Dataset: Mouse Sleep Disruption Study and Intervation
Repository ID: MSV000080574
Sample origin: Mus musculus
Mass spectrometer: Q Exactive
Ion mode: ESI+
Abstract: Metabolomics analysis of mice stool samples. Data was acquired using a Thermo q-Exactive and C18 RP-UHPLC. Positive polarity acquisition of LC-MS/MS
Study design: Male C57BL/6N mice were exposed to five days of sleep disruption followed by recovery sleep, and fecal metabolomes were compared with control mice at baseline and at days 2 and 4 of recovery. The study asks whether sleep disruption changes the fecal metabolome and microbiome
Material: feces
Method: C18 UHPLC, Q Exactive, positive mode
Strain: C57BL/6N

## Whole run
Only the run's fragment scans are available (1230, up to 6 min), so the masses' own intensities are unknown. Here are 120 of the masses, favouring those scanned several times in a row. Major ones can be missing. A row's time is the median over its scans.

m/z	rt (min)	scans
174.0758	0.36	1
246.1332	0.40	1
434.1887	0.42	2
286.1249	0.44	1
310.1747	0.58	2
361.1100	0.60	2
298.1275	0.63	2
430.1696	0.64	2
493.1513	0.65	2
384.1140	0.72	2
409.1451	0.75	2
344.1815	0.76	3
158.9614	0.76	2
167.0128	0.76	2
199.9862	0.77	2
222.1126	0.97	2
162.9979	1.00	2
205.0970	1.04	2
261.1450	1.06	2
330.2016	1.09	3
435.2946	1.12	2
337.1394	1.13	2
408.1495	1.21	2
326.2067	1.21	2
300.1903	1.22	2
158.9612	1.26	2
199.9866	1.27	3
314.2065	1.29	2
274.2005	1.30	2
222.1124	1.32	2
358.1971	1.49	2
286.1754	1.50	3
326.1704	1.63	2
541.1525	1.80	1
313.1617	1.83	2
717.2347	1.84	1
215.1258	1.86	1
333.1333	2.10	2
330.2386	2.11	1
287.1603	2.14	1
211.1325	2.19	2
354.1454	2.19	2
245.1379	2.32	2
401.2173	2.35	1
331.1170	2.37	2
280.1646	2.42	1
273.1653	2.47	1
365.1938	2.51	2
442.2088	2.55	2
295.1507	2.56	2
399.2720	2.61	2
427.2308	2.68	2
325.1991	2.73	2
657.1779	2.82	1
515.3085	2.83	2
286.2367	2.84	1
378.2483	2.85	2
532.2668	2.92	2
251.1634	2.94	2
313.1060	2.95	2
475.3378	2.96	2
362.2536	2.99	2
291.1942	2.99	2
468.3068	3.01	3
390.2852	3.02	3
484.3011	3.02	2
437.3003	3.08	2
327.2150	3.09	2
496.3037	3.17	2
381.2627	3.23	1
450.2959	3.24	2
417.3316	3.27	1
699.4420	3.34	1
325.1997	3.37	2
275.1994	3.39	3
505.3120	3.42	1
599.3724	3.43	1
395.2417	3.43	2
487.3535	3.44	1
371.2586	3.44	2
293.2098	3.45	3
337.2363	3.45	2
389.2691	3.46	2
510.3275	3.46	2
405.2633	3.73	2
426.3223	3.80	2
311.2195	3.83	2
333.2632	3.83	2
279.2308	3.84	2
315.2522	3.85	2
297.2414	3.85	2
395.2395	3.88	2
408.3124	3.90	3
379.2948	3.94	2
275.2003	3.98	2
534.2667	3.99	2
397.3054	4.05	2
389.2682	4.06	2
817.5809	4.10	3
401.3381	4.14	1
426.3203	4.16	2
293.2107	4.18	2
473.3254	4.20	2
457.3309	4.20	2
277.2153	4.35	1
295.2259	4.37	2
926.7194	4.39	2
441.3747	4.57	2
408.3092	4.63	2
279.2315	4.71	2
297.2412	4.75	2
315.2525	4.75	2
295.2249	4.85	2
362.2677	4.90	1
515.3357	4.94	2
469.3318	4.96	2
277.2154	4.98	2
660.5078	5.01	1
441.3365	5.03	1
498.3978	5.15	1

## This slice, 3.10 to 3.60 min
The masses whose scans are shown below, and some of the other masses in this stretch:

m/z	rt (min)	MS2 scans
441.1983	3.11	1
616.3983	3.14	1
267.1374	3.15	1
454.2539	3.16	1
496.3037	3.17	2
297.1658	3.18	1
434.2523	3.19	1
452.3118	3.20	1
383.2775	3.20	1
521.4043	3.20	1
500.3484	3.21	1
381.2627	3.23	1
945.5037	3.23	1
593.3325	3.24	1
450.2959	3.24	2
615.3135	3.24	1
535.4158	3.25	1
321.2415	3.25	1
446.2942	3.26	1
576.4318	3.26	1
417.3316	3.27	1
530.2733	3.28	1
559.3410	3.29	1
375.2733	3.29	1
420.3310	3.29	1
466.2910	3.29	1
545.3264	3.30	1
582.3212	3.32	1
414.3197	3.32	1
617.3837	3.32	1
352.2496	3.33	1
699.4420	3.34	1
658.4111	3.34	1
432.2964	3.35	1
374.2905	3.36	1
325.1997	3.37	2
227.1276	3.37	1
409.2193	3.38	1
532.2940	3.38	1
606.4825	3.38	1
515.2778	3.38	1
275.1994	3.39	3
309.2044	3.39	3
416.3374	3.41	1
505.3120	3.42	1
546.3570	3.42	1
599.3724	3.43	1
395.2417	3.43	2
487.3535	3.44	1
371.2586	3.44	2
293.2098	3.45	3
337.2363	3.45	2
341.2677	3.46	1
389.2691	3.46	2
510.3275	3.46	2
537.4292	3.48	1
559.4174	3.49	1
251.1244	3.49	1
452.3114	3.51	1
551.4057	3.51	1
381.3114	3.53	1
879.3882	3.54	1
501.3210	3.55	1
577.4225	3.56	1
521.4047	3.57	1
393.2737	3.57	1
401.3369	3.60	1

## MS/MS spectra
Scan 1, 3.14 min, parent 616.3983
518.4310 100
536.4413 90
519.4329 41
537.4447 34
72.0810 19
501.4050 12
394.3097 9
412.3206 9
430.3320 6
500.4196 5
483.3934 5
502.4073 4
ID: Likely formula C31H57N3O7S ([M+H]+, ion C31H58N3O7S+). Confidence 0.87.
Assigned peaks:
536.4413 C31H58N3O4+
518.4310 C31H56N3O3+
430.3320 C27H44NO3+
394.3097 C19H44N3O3S+
72.0810 C4H10N+
Possible structures for C31H57N3O7S [M+H]+ (probability):
CC(CCC(=O)NCCCCNCCCN)C1CCC2C3C(O)CC4CC(OS(=O)(=O)O)CCC4(C)C3CC(O)C12C (in silico) (7%)
CC(CCC(=O)NCCCNCCCCN)C1CCC2C3C(O)CC4CC(OS(=O)(=O)O)CCC4(C)C3CC(O)C12C (in silico) (7%)
something else (86%)

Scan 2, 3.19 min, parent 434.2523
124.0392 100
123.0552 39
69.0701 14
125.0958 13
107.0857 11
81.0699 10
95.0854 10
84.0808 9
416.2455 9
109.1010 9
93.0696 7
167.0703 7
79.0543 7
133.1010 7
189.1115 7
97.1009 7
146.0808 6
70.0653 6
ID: Fragments with one fitting formula: 146.0808 C6H12NO3+, 133.1010 C10H13+, 109.1010 C8H13+, 107.0857 C8H11+, 97.1009 C7H13+, 95.0854 C7H11+, 93.0696 C7H9+, 84.0808 C5H10N+, 81.0699 C6H9+, 79.0543 C6H7+, 70.0653 C4H8N+, 69.0701 C5H9+. No formula scored well. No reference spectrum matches.

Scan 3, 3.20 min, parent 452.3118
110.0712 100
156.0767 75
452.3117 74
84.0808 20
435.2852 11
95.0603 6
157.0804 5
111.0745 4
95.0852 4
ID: Ion formula probably C24H42N3O5+. A better scan would help confirm this. Confidence 0.75.
Assigned peaks:
452.3117 precursor
435.2852 C24H39N2O5+
156.0767 C6H10N3O2+
110.0712 C5H8N3+
95.0852 C7H11+
95.0603 C5H7N2+
84.0808 C5H10N+

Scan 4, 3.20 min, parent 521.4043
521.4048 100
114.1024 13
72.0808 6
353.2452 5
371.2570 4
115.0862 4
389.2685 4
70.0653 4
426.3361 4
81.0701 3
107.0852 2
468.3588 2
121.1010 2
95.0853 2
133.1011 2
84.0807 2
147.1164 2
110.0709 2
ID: Ion formula probably C29H53N4O4+. Confidence 0.58.
Assigned peaks:
521.4048 precursor
468.3588 C29H46N3O2+
426.3361 C28H44NO2+
389.2685 C24H37O4+
353.2452 C19H33N2O4+
147.1164 C11H15+
133.1011 C10H13+
115.0862 C5H11N2O+
114.1024 C5H12N3+
110.0709 C5H8N3+
107.0852 C8H11+
95.0853 C7H11+
84.0807 C5H10N+
81.0701 C6H9+
72.0808 C4H10N+
70.0653 C4H8N+

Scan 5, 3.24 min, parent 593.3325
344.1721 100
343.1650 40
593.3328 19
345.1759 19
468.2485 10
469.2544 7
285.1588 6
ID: Likely formula C33H44N4O6 ([M+H]+, ion C33H45N4O6+). Confidence 0.74.
Assigned peaks:
593.3328 precursor
468.2485 C26H34N3O5+
344.1721 C19H24N2O4+•
343.1650 C19H23N2O4+
285.1588 C17H21N2O2+
Possible structures for C33H44N4O6 [M+H]+ (probability):
CCC1=C(C)C(Cc2[nH]c(C=C3N=C(CC4NC(=O)C(C)C4CC)C(C)=C3CCC(=O)O)c(CCC(=O)O)c2C)NC1=O (in silico) (16%)
something else (84%)

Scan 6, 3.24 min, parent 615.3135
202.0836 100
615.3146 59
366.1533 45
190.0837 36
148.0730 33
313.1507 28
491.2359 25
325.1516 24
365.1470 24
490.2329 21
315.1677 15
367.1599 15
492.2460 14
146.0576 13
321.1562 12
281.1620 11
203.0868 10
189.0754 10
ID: Comes out with scan 5, and the two masses fit one molecule, C33H44N4O6, as [M+H]+ there and [M+Na]+ here. Tentatively Urobilinogen, CCC1=C(C)C(Cc2[nH]c(Cc3[nH]c(CC4NC(=O)C(C)=C4CC)c(C)c3CCC(=O)O)c(CCC(=O)O)c2C)NC1=O (C33H44N4O6, [M+Na]+). Confidence 0.64.
Assigned peaks:
615.3146 precursor
491.2359 C26H34N3NaO5+•
202.0836 C10H13NNaO2+
190.0837 C9H13NNaO2+
148.0730 C7H11NNaO+
146.0576 C7H9NNaO+
Possible structures for C33H44N4O6 [M+Na]+ (probability):
Urobilinogen, CCC1=C(C)C(Cc2[nH]c(Cc3[nH]c(CC4NC(=O)C(C)=C4CC)c(C)c3CCC(=O)O)c(CCC(=O)O)c2C)NC1=O (64%)
CCC1=C(C)C(Cc2[nH]c(Cc3[nH]c(CC4NC(=O)C(CC)=C4C)c(C)c3CCC(=O)O)c(CCC(=O)O)c2C)NC1=O (4%)
something else (32%)

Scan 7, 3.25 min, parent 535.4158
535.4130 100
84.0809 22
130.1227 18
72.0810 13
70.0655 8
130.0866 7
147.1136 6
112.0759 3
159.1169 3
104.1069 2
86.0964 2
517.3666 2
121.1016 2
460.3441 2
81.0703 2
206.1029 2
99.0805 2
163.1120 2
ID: Fragments with one fitting formula: 163.1120 C11H15O+, 159.1169 C12H15+, 130.1227 C7H16NO+, 130.0866 C6H12NO2+, 112.0759 C6H10NO+, 104.1069 C5H14NO+, 99.0805 C6H11O+, 86.0964 C5H12N+, 84.0809 C5H10N+, 81.0703 C6H9+, 72.0810 C4H10N+, 70.0655 C4H8N+. No formula scored well. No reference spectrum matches.

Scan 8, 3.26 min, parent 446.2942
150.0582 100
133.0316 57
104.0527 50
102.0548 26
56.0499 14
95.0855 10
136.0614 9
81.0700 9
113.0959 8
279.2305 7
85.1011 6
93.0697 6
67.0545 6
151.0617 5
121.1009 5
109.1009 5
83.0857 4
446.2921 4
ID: Ion formula probably C23H44NO5S+. A better scan would help confirm this. Confidence 0.72.
Assigned peaks:
446.2921 precursor
279.2305 C18H31O2+
150.0582 C5H12NO2S+
133.0316 C5H9O2S+
113.0959 C7H13O+
109.1009 C8H13+
104.0527 C4H10NS+
102.0548 C4H8NO2+
95.0855 C7H11+
93.0697 C7H9+
85.1011 C6H13+
83.0857 C6H11+
81.0700 C6H9+
67.0545 C5H7+
56.0499 C3H6N+

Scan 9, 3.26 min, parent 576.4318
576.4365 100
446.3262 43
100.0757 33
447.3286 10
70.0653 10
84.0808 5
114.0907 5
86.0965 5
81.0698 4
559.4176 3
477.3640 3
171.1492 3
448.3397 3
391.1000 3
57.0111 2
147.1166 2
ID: Fragments with one fitting formula: 171.1492 C9H19N2O+, 86.0965 C5H12N+, 84.0808 C5H10N+, 81.0698 C6H9+, 70.0653 C4H8N+. No formula scored well. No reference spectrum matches.

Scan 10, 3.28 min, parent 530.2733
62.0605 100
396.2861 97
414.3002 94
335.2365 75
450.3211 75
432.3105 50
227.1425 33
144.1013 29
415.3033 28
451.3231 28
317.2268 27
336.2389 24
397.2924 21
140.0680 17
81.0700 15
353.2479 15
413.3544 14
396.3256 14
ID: Ion formula probably C26H44NO8S+. Confidence 0.70.
Assigned peaks:
450.3211 C26H44NO5+
432.3105 C26H42NO4+
396.2861 C23H40O5+•
353.2479 C24H33O2+
335.2365 C24H31O+
317.2268 C24H29+
227.1425 C16H19O+
144.1013 C7H14NO2+
81.0700 C6H9+
62.0605 C2H8NO+

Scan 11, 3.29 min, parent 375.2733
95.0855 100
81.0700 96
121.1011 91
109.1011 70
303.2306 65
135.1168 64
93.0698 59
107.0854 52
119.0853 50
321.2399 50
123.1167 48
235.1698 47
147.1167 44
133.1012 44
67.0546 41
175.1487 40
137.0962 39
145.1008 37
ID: Likely formula C20H38O6 ([M+H]+, ion C20H39O6+). Confidence 0.83.
Assigned peaks:
303.2306 C20H31O2+
175.1487 C13H19+
147.1167 C11H15+
145.1008 C11H13+
137.0962 C9H13O+
135.1168 C10H15+
133.1012 C10H13+
123.1167 C9H15+
119.0853 C9H11+
109.1011 C8H13+
107.0854 C8H11+
95.0855 C7H11+
93.0698 C7H9+
81.0700 C6H9+
67.0546 C5H7+

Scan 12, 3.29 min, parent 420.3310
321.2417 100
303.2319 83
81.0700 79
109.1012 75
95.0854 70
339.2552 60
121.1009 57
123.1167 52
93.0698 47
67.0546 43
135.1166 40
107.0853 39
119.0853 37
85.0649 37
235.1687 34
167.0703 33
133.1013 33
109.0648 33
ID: Candidate ion formulas, none certain: C22H46NO6+, score 0.55. If C22H46NO6+: assigned product ions: 321.2417 C20H33O3+, 303.2319 C20H31O2+, 167.0703 C9H11O3+, 135.1166 C10H15+, 133.1013 C10H13+, 123.1167 C9H15+, 119.0853 C9H11+, 109.1012 C8H13+, 109.0648 C7H9O+, 107.0853 C8H11+, 95.0854 C7H11+, 93.0698 C7H9+, 85.0649 C5H9O+, 81.0700 C6H9+, 67.0546 C5H7+. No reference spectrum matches.

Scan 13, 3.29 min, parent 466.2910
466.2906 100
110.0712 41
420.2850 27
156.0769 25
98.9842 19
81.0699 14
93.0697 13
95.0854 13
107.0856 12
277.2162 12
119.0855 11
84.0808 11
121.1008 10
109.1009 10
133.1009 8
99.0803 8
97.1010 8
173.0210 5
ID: Neutral losses: CH2O2 to 420.2850. Candidate ion formulas, none certain: C24H40N3O6+, score 0.79. The first would be C24H39N3O6 as [M+H]+. If C24H40N3O6+: fragment formulas: 420.2850 C23H38N3O4+, 277.2162 C18H29O2+, 156.0769 C6H10N3O2+, 133.1009 C10H13+, 119.0855 C9H11+, 110.0712 C5H8N3+, 109.1009 C8H13+, 107.0856 C8H11+, 99.0803 C6H11O+, 97.1010 C7H13+, 95.0854 C7H11+, 93.0697 C7H9+, 84.0808 C5H10N+, 81.0699 C6H9+. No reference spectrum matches.

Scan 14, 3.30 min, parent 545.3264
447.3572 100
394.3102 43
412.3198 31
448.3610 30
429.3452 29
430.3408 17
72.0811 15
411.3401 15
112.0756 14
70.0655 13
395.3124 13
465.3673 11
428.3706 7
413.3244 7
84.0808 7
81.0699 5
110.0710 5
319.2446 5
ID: Likely formula C27H48N2O7S ([M+H]+, ion C27H49N2O7S+). Confidence 0.87.
Assigned peaks:
465.3673 C27H49N2O4+
447.3572 C27H47N2O3+
411.3401 C24H47N2OS+
319.2446 C21H35S+
112.0756 C6H10NO+
84.0808 C5H10N+
81.0699 C6H9+
72.0811 C4H10N+
70.0655 C4H8N+
Possible structures for C27H48N2O7S [M+H]+ (probability):
CC(CCC(=O)NCCCN)C1CCC2C3C(O)CC4CC(OS(=O)(=O)O)CCC4(C)C3CC(O)C12C (in silico) (17%)
CC(CCC(=O)NCCCN)C1CCC2C3C(OS(=O)(=O)O)CC4CC(O)CCC4(C)C3CC(O)C12C (in silico) (4%)
something else (79%)

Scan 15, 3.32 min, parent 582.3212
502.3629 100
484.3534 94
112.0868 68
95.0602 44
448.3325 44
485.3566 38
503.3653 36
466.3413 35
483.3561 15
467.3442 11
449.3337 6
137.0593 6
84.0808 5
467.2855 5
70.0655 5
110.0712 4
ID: Likely formula C29H47N3O7S ([M+H]+, ion C29H48N3O7S+). Confidence 0.74. Class: Steroids and steroid derivatives.
Assigned peaks:
502.3629 C29H48N3O4+
484.3534 C29H46N3O3+
466.3413 C26H46N2O5+•
137.0593 C8H9O2+
112.0868 C5H10N3+
110.0712 C5H8N3+
95.0602 C5H7N2+
84.0808 C5H10N+
70.0655 C4H8N+

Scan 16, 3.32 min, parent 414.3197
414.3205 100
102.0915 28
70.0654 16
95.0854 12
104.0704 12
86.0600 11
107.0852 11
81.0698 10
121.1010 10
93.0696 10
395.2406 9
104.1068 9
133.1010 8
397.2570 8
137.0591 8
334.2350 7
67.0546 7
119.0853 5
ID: Ion formula probably C23H44NO5+. Confidence 0.50.
Assigned peaks:
414.3205 precursor
137.0591 C8H9O2+
133.1010 C10H13+
119.0853 C9H11+
107.0852 C8H11+
104.1068 C5H14NO+
104.0704 C4H10NO2+
102.0915 C5H12NO+
95.0854 C7H11+
93.0696 C7H9+
86.0600 C4H8NO+
81.0698 C6H9+
70.0654 C4H8N+
67.0546 C5H7+

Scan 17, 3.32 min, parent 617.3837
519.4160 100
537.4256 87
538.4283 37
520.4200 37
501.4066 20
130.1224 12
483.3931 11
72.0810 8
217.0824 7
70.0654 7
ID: Neutral losses: SO3 to 537.4256. Fragments with one fitting formula: 72.0810 C4H10N+, 70.0654 C4H8N+. No formula scored well. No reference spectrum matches.

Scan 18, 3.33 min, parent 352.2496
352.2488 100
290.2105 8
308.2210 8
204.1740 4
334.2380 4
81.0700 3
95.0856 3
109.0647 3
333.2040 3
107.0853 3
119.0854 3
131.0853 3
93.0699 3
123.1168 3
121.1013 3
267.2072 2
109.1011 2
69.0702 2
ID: Ion formula probably C20H34NO4+. Confidence 0.57.
Assigned peaks:
352.2488 precursor
334.2380 C20H32NO3+
308.2210 C18H30NO3+
290.2105 C18H28NO2+
204.1740 C14H22N+
131.0853 C10H11+
123.1168 C9H15+
119.0854 C9H11+
109.1011 C8H13+
109.0647 C7H9O+
107.0853 C8H11+
95.0856 C7H11+
93.0699 C7H9+
81.0700 C6H9+
69.0702 C5H9+

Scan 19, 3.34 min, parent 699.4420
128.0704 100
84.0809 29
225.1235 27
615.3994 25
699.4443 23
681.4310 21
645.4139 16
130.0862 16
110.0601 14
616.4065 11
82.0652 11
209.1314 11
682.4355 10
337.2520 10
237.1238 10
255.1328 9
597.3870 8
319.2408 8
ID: Neutral losses: H2O to 681.4310. Fragments with one fitting formula: 130.0862 C6H12NO2+, 110.0601 C6H8NO+, 84.0809 C5H10N+, 82.0652 C5H8N+. Candidate ion formulas, none certain: C36H63N2O11+, score 0.43. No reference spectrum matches.

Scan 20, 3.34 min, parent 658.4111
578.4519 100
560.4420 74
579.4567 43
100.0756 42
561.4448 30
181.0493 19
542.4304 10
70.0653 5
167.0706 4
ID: Ion formula probably C33H60N3O8S+. Confidence 0.61.
Assigned peaks:
578.4519 C33H60N3O5+
560.4420 C33H58N3O4+
181.0493 C9H9O4+
167.0706 C9H11O3+
100.0756 C5H10NO+
70.0653 C4H8N+
Possible structures for C33H59N3O8S [M+H]+ (probability):
CC(=O)NCCCCNCCCNC(=O)CCC(C)C1CCC2C3C(O)CC4CC(OS(=O)(=O)O)CCC4(C)C3CC(O)C12C (in silico) (8%)
CC(=O)NCCCNCCCCNC(=O)CCC(C)C1CCC2C3C(O)CC4CC(OS(=O)(=O)O)CCC4(C)C3CC(O)C12C (in silico) (4%)
CC(=O)NCCCCNCCCNC(=O)CCC(C)C1CCC2C3C(OS(=O)(=O)O)CC4CC(O)CCC4(C)C3CC(O)C12C (in silico) (3%)
something else (85%)

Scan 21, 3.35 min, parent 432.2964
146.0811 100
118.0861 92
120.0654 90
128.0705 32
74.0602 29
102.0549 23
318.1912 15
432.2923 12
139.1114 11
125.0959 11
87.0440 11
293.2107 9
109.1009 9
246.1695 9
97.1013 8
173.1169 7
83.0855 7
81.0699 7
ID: Ion formula probably C22H42NO7+. A better scan would help confirm this. Confidence 0.53.
Assigned peaks:
432.2923 precursor
318.1912 C15H28NO6+
246.1695 C12H24NO4+
173.1169 C9H17O3+
146.0811 C6H12NO3+
139.1114 C9H15O+
128.0705 C6H10NO2+
125.0959 C8H13O+
120.0654 C4H10NO3+
118.0861 C5H12NO2+
109.1009 C8H13+
102.0549 C4H8NO2+
97.1013 C7H13+
87.0440 C4H7O2+
83.0855 C6H11+
81.0699 C6H9+
74.0602 C3H8NO+

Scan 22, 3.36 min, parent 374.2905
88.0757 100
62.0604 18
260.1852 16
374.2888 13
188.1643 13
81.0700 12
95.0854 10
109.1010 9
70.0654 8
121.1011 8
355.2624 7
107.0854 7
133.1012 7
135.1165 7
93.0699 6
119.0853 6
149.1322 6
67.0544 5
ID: Candidate ion formulas, none certain: C20H40NO5+, score 0.75. If C20H40NO5+: fragments: 260.1852 C13H26NO4+, 188.1643 C10H22NO2+, 149.1322 C11H17+, 135.1165 C10H15+, 133.1012 C10H13+, 119.0853 C9H11+, 109.1010 C8H13+, 107.0854 C8H11+, 95.0854 C7H11+, 93.0699 C7H9+, 81.0700 C6H9+, 67.0544 C5H7+. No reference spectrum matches.

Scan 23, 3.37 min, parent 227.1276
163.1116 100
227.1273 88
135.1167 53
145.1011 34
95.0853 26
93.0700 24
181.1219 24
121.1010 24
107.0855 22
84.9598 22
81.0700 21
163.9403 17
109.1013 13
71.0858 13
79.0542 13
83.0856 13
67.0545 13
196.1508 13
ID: Neutral losses: CH2O2 to 181.1219, CH2O2 + H2O to 163.1116, C5H8O4 to 95.0853, C6H10O4 to 81.0700. Fragments with one fitting formula: 135.1167 C10H15+, 109.1013 C8H13+, 107.0855 C8H11+, 95.0853 C7H11+, 93.0700 C7H9+, 83.0856 C6H11+, 81.0700 C6H9+, 79.0542 C6H7+, 71.0858 C5H11+, 67.0545 C5H7+. No formula scored well. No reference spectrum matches.

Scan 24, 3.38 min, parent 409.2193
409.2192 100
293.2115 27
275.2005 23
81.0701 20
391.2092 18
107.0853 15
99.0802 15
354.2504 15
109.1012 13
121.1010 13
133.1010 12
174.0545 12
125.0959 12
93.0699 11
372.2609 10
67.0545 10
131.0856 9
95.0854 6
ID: Neutral losses: H2O to 391.2092. Fragments with one fitting formula: 133.1010 C10H13+, 131.0856 C10H11+, 109.1012 C8H13+, 107.0853 C8H11+, 95.0854 C7H11+, 93.0699 C7H9+, 81.0701 C6H9+, 67.0545 C5H7+. No formula scored well. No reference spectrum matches.

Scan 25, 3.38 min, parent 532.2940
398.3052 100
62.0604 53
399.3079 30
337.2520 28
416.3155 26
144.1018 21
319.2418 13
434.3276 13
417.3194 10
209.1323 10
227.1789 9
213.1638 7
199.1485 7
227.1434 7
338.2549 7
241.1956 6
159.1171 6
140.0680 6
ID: Ion formula C26H46NO8S+; adduct and structure open.

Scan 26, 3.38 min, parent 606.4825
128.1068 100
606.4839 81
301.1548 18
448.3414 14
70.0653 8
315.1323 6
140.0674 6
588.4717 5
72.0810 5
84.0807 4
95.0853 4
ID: Ion formula probably C35H64N3O5+. Confidence 0.64.
Assigned peaks:
606.4839 precursor
588.4717 C35H62N3O4+
448.3414 C27H46NO4+
301.1548 C17H21N2O3+
128.1068 C7H14NO+
95.0853 C7H11+
84.0807 C5H10N+
72.0810 C4H10N+
70.0653 C4H8N+
Possible structures for C35H63N3O5 [M+H]+ (probability):
CCCCCCCCC=CCCCCCCCCN1CN(CCCN2CCOCC2)CC(C(=O)OCC)=C1C(=O)OCC (10%)
CCCCCCCCC=CCCCCCCCCN1CC(C(=O)OCC)=C(C(=O)OCC)N(CCCN2CCOCC2)C1 (4%)
something else (86%)

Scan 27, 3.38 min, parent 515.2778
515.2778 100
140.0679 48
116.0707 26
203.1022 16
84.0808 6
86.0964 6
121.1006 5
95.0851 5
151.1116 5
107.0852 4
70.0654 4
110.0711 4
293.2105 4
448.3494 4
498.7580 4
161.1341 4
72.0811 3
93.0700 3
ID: Fragments with one fitting formula: 116.0707 C5H10NO2+, 110.0711 C5H8N3+, 107.0852 C8H11+, 95.0851 C7H11+, 93.0700 C7H9+, 86.0964 C5H12N+, 84.0808 C5H10N+, 72.0811 C4H10N+, 70.0654 C4H8N+. No formula scored well. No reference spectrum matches.

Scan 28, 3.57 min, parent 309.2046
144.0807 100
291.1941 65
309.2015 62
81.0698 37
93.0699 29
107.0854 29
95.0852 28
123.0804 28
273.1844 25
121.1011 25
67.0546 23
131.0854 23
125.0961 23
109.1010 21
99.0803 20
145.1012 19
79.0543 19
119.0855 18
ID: Neutral losses: H2O to 291.1941, 2 H2O to 273.1844. Fragments with one fitting formula: 145.1012 C11H13+, 144.0807 C10H10N+, 131.0854 C10H11+, 125.0961 C8H13O+, 119.0855 C9H11+, 109.1010 C8H13+, 107.0854 C8H11+, 95.0852 C7H11+, 93.0699 C7H9+, 81.0698 C6H9+, 79.0543 C6H7+, 67.0546 C5H7+. No formula scored well. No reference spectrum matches.

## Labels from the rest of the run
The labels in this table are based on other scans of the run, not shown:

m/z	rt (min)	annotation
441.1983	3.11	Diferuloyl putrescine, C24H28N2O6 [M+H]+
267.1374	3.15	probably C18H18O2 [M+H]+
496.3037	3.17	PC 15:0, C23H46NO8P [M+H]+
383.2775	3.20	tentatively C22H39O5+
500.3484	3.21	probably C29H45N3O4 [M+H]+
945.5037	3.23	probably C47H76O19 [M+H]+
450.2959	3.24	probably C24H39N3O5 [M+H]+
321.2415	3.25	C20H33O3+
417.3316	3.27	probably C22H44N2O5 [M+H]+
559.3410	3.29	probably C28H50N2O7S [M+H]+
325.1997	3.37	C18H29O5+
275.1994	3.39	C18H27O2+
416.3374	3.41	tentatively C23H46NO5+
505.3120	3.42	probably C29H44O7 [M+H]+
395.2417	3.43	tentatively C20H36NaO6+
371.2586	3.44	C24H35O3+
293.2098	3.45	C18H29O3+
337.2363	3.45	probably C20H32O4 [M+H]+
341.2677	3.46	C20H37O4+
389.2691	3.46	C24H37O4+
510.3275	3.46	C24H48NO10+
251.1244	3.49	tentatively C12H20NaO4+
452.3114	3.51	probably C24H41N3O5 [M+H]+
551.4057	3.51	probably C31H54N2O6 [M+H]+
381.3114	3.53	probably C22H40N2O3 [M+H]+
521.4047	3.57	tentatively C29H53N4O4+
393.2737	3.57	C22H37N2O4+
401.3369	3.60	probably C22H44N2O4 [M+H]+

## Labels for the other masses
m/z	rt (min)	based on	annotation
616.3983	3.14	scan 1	probably C31H57N3O7S [M+H]+
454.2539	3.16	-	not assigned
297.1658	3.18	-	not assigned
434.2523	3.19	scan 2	not assigned
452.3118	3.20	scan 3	tentatively C24H42N3O5+
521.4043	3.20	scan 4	tentatively C29H53N4O4+
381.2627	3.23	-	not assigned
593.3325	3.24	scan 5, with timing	probably [M+H]+ of the molecule that gives 615.3135 (tentatively Urobilinogen)
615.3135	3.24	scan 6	tentatively Urobilinogen, C33H44N4O6 [M+Na]+
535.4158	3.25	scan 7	not assigned
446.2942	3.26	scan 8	tentatively C23H44NO5S+
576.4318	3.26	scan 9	not assigned
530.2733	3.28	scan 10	tentatively C26H44NO8S+
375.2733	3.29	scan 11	probably C20H38O6 [M+H]+
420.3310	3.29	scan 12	not assigned
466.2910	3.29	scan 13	not assigned
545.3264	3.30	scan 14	probably C27H48N2O7S [M+H]+
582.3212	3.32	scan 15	probably C29H47N3O7S [M+H]+
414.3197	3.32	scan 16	tentatively C23H44NO5+
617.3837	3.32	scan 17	not assigned
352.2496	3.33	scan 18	tentatively C20H34NO4+
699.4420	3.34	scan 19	not assigned
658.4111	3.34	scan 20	tentatively C33H60N3O8S+
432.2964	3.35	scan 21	tentatively C22H42NO7+
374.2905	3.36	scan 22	not assigned
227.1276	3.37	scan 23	not assigned
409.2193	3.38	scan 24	not assigned
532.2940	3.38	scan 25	probably C26H46NO8S+
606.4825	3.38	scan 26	tentatively C35H64N3O5+
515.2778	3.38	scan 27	not assigned
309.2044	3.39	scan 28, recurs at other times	not assigned (perhaps background, or a peak's tail)
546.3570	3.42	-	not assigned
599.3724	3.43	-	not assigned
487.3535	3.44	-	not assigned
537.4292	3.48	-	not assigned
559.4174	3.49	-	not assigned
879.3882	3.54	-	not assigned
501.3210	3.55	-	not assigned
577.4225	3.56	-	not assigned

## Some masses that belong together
- At 3.24 min, 2 masses probably come from one molecule, tentatively Urobilinogen (C33H44N4O6): 615.3135 [M+Na]+ and 593.3325 [M+H]+.